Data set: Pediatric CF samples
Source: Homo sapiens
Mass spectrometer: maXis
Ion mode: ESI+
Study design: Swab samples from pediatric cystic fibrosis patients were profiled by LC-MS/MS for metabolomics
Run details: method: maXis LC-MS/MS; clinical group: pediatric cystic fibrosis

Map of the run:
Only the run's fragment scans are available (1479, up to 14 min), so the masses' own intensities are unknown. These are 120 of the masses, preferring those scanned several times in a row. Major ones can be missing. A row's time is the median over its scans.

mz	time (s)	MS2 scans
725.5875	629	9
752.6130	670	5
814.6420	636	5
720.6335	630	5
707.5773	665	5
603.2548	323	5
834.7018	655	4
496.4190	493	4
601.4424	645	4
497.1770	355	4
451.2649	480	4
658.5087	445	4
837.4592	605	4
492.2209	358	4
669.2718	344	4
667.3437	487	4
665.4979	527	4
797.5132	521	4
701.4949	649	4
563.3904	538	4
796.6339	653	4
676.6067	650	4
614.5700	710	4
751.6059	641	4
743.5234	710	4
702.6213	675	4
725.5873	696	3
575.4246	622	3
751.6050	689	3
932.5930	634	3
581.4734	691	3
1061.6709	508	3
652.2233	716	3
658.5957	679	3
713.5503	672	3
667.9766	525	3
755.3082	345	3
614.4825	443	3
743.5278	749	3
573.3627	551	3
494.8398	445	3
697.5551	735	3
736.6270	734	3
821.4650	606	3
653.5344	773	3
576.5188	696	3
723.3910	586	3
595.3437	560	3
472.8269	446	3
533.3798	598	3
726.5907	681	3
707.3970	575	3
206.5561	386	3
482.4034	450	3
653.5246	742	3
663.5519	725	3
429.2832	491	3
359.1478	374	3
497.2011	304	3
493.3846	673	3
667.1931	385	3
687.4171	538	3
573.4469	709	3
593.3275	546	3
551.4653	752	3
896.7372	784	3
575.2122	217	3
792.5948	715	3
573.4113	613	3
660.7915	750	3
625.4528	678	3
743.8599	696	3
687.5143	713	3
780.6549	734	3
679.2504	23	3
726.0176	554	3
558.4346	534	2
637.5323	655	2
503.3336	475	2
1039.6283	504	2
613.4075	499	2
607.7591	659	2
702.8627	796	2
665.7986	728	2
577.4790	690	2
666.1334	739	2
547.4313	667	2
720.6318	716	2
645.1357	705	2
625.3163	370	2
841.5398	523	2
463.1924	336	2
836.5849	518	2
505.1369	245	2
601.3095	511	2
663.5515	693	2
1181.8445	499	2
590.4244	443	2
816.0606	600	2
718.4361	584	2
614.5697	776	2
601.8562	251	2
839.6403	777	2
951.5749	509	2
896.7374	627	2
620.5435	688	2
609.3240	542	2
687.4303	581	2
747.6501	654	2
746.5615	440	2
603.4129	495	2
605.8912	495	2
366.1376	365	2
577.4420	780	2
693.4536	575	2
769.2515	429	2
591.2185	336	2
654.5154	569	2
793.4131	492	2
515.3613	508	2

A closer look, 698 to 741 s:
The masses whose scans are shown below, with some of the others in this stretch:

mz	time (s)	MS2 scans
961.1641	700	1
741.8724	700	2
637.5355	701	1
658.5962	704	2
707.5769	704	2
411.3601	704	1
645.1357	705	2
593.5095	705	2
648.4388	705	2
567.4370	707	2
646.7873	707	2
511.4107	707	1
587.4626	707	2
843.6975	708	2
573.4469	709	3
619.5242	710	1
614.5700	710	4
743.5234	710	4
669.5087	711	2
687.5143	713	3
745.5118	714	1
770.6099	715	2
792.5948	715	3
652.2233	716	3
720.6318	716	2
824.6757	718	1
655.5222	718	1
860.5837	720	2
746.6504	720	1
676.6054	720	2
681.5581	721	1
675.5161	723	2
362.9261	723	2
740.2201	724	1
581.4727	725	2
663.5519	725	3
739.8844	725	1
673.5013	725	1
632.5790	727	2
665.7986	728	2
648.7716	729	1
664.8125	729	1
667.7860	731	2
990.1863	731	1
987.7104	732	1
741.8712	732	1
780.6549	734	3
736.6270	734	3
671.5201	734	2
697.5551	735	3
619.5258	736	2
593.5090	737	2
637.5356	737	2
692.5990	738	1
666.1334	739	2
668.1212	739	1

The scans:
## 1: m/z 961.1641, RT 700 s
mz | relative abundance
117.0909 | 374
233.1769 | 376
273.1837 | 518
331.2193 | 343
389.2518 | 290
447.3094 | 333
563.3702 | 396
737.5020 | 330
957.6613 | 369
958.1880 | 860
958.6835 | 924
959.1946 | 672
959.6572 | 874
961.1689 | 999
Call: Fragments with one fitting formula: 117.0909 C6H13O2+.

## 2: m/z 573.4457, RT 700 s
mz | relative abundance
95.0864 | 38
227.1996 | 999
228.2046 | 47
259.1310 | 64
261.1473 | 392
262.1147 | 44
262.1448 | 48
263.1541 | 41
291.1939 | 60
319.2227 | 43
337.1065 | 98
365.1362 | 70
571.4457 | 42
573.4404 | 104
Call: Tentative formulas, best first: C31H61N2O7+, score 0.24.

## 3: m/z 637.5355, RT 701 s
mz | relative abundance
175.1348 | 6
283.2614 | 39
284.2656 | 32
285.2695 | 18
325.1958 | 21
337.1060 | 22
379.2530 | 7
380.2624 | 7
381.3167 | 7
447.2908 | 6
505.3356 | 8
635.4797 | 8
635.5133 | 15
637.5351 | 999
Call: Composition C37H74NaO6+; not identified further. This ion alone may not settle the call.

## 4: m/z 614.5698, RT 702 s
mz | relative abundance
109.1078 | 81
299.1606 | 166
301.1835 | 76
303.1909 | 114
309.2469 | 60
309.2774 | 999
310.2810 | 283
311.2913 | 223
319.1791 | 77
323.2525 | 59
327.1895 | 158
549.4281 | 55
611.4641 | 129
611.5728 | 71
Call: Best ion formula, uncertain: C37H76NO5+.

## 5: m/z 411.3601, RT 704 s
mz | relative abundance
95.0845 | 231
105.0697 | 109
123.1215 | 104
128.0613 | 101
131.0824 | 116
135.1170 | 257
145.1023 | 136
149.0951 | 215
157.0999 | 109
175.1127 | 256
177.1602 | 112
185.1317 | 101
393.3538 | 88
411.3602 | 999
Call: Best ion formula, uncertain: C29H47O+.

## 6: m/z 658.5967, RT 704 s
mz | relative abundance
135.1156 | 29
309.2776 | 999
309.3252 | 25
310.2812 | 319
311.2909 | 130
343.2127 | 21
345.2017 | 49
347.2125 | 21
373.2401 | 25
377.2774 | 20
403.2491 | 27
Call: Best ion formula, uncertain: C39H80NO6+.
Candidates for C39H76O6 [M+NH4]+, with the chance of each: CCCCCCCCC=CCCCCCCCC(=O)OCCOCCOCCOCCOCCCCCCCCCCCCC (in silico): 15%; other: 85%
Peak assignments: 309.2776 C20H37O2+

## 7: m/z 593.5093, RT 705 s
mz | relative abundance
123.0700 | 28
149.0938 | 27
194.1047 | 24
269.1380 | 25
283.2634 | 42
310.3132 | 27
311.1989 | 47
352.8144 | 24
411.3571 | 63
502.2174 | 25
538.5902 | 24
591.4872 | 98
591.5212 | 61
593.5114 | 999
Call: Best ion formula, uncertain: C35H70NaO5+. This ion alone may not settle the call.

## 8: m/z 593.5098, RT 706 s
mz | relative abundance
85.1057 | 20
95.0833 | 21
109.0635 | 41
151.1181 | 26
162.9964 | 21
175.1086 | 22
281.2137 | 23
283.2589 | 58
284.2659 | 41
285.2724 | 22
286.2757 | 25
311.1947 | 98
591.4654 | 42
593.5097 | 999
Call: Best ion formula, uncertain: C35H70NaO5+. This ion alone may not settle the call.

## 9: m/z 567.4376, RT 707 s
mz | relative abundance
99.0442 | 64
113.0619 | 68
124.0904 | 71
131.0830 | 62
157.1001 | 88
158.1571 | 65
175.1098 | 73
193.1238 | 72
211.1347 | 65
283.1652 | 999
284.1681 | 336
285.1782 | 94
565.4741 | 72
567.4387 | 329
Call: Fragments with one fitting formula: 157.1001 C12H13+, 99.0442 C5H7O2+.

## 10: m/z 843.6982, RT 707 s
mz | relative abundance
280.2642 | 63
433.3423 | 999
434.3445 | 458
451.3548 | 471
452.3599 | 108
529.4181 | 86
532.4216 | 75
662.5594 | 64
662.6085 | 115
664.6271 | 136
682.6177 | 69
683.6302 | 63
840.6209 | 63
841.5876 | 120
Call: Best ion formula, uncertain: C58H92NaO2+.
Peak assignments: 433.3423 C29H46NaO+

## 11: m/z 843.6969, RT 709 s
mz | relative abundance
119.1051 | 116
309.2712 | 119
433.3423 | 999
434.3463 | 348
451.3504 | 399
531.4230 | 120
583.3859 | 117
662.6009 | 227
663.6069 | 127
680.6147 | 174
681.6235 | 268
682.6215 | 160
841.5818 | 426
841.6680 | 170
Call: Best ion formula, uncertain: C58H92NaO2+. A better scan would help confirm this.

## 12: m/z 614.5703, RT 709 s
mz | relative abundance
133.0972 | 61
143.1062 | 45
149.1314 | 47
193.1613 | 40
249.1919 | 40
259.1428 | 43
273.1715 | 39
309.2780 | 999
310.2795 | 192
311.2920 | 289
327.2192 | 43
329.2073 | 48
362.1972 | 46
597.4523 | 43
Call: Best ion formula, uncertain: C37H76NO5+.
Peak assignments: 311.2920 C20H39O2+; 309.2780 C20H37O2+; 149.1314 C11H17+; 143.1062 C8H15O2+

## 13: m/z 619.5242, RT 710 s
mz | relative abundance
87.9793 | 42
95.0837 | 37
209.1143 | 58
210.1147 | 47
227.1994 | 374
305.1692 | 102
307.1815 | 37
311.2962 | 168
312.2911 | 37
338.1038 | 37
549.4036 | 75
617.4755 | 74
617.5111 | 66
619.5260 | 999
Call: Best ion formula, uncertain: C37H72NaO5+. This ion alone may not settle the call.

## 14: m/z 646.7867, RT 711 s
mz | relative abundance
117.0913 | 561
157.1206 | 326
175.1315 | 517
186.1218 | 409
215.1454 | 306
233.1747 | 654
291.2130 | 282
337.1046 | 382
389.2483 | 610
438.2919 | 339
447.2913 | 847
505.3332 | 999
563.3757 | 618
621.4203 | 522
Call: Fragments with one fitting formula: 117.0913 C6H13O2+.

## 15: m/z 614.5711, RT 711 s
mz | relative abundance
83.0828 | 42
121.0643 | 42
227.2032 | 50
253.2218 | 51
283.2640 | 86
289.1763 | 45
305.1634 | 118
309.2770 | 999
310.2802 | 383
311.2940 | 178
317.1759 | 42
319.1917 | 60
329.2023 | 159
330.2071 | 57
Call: Best ion formula, uncertain: C37H76NO5+.
Peak assignments: 311.2940 C20H39O2+; 309.2770 C20H37O2+; 121.0643 C8H9O+

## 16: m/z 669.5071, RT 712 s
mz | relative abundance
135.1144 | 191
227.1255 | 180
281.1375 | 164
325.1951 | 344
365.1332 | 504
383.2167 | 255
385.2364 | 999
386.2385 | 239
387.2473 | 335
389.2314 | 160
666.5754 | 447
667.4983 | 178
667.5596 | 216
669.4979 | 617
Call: No annotation.

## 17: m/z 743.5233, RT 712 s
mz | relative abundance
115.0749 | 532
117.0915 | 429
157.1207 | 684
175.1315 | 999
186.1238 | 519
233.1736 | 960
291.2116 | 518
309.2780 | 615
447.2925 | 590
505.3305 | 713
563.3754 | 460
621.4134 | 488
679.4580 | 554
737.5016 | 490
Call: Fragments with one fitting formula: 117.0915 C6H13O2+.

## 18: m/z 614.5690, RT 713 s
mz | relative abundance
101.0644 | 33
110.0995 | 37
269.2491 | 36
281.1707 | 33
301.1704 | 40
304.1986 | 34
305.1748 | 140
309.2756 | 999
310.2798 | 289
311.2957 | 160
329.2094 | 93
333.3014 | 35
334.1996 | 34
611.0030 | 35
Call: C37H76NO5+; most likely C37H72O5 as [M+NH4]+. No structure assigned. Some main peaks are unassigned, so the spectrum may be mixed.

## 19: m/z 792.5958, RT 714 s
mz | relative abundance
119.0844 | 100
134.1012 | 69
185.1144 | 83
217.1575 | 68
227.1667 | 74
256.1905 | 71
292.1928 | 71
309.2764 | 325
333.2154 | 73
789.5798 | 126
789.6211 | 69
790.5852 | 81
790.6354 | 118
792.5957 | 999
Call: Best ion formula, uncertain: C44H83NNaO9+. This ion alone may not settle the call.

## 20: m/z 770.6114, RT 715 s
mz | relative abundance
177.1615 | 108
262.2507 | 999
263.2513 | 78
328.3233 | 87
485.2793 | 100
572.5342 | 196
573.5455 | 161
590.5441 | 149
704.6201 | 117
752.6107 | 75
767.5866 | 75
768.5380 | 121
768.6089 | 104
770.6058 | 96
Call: Best ion formula, uncertain: C44H84NO9+.

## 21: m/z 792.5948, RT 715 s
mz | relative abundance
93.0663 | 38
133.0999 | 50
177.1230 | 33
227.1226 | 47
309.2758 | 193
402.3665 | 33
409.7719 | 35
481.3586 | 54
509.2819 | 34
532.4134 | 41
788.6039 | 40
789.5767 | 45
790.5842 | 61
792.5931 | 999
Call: Best ion formula, uncertain: C44H83NNaO9+. This ion alone may not settle the call.

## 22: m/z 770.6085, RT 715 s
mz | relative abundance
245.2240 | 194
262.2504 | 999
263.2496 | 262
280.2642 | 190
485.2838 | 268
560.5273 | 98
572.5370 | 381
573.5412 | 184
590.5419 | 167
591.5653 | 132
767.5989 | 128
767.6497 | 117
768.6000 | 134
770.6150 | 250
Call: Best ion formula, uncertain: C44H84NO9+.

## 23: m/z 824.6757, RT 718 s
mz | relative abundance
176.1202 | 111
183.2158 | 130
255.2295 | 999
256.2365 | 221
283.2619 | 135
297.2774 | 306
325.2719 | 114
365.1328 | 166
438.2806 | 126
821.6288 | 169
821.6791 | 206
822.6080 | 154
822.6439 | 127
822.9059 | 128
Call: Unknown.

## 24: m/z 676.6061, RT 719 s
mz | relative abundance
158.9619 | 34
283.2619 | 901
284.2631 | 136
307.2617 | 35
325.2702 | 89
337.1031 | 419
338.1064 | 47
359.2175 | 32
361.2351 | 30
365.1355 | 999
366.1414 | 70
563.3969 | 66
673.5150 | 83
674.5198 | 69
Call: Best ion formula, uncertain: C39H82NO7+.

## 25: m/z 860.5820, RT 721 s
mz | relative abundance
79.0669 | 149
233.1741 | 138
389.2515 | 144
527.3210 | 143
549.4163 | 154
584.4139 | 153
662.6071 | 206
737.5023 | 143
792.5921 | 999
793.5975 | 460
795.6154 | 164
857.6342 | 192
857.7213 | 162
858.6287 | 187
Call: Not annotated.

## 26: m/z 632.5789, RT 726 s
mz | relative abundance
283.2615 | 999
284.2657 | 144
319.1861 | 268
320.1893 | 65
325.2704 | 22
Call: Tentatively CCCCCCCCCCCCCCCC(=O)OCCOCCOCCOCCOCCCCCCCCCCCCC or a related isomer (C37H74O6, [M+NH4]+). Class: Fatty Acyls.
Candidates for C37H74O6 [M+NH4]+, with the chance of each: CCCCCCCCCCCCCCCC(=O)OCCOCCOCCOCCOCCCCCCCCCCCCC: 39%; other: 61%
Peak assignments: 283.2615 C18H35O2+

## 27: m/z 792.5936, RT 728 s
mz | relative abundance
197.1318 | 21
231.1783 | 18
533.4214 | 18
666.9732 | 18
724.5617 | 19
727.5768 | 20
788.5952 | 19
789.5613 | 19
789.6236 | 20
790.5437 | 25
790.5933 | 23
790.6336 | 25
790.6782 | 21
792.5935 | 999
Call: Composition C44H83NNaO9+; not identified further. This ion alone may not settle the call.

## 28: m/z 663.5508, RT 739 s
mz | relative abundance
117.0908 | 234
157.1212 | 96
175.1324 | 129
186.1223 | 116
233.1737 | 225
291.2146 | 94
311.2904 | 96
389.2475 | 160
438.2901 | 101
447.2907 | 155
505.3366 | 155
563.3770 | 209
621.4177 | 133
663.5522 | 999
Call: Fragments with one fitting formula: 117.0908 C6H13O2+.

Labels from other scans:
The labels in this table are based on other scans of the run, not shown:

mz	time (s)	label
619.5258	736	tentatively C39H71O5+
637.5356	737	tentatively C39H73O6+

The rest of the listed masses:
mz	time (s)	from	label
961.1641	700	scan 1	unlabelled
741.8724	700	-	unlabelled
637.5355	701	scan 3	probably C37H74NaO6+
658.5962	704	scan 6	tentatively C39H80NO6+
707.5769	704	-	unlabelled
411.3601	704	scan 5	tentatively C29H47O+
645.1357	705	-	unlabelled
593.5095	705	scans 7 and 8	tentatively C35H70NaO5+
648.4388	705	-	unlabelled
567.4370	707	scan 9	unlabelled
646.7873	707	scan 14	unlabelled
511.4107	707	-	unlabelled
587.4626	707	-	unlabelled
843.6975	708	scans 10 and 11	tentatively C58H92NaO2+
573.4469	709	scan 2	unlabelled
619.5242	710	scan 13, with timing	probably [M+Na]+ of the molecule that gives 614.5700 (C37H72O5)
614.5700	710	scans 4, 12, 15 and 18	probably C37H72O5 [M+NH4]+ (the spectrum may be mixed)
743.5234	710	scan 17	unlabelled
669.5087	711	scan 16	unlabelled
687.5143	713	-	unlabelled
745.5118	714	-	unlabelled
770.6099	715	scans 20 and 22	tentatively C44H84NO9+
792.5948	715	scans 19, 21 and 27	tentatively C44H83NNaO9+
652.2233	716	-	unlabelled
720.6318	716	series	probably a PEG-type polymer or detergent, in a series 44.026 Da apart in neutral mass
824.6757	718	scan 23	unlabelled
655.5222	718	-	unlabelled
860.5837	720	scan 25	unlabelled
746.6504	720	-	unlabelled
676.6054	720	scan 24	tentatively C39H82NO7+, in a PEG-type series, so probably a contaminant
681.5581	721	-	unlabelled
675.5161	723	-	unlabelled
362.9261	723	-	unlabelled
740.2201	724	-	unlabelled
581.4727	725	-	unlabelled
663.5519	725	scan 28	unlabelled
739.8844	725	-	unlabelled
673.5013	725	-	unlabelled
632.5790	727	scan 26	tentatively CCCCCCCCCCCCCCCC(=O)OCCOCCOCCOCCOCCCCCCCCCCCCC or an isomer, C37H74O6 [M+NH4]+, usually a lab contaminant
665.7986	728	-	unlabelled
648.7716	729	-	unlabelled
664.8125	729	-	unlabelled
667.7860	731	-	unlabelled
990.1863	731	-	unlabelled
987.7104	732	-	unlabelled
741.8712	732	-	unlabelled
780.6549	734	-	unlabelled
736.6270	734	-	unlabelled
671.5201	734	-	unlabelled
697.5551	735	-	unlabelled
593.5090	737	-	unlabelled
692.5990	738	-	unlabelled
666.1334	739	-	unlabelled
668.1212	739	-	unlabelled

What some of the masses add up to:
- At 710 s, 2 masses probably come from one molecule, C37H72O5: 614.5700 [M+NH4]+ and 619.5242 [M+Na]+.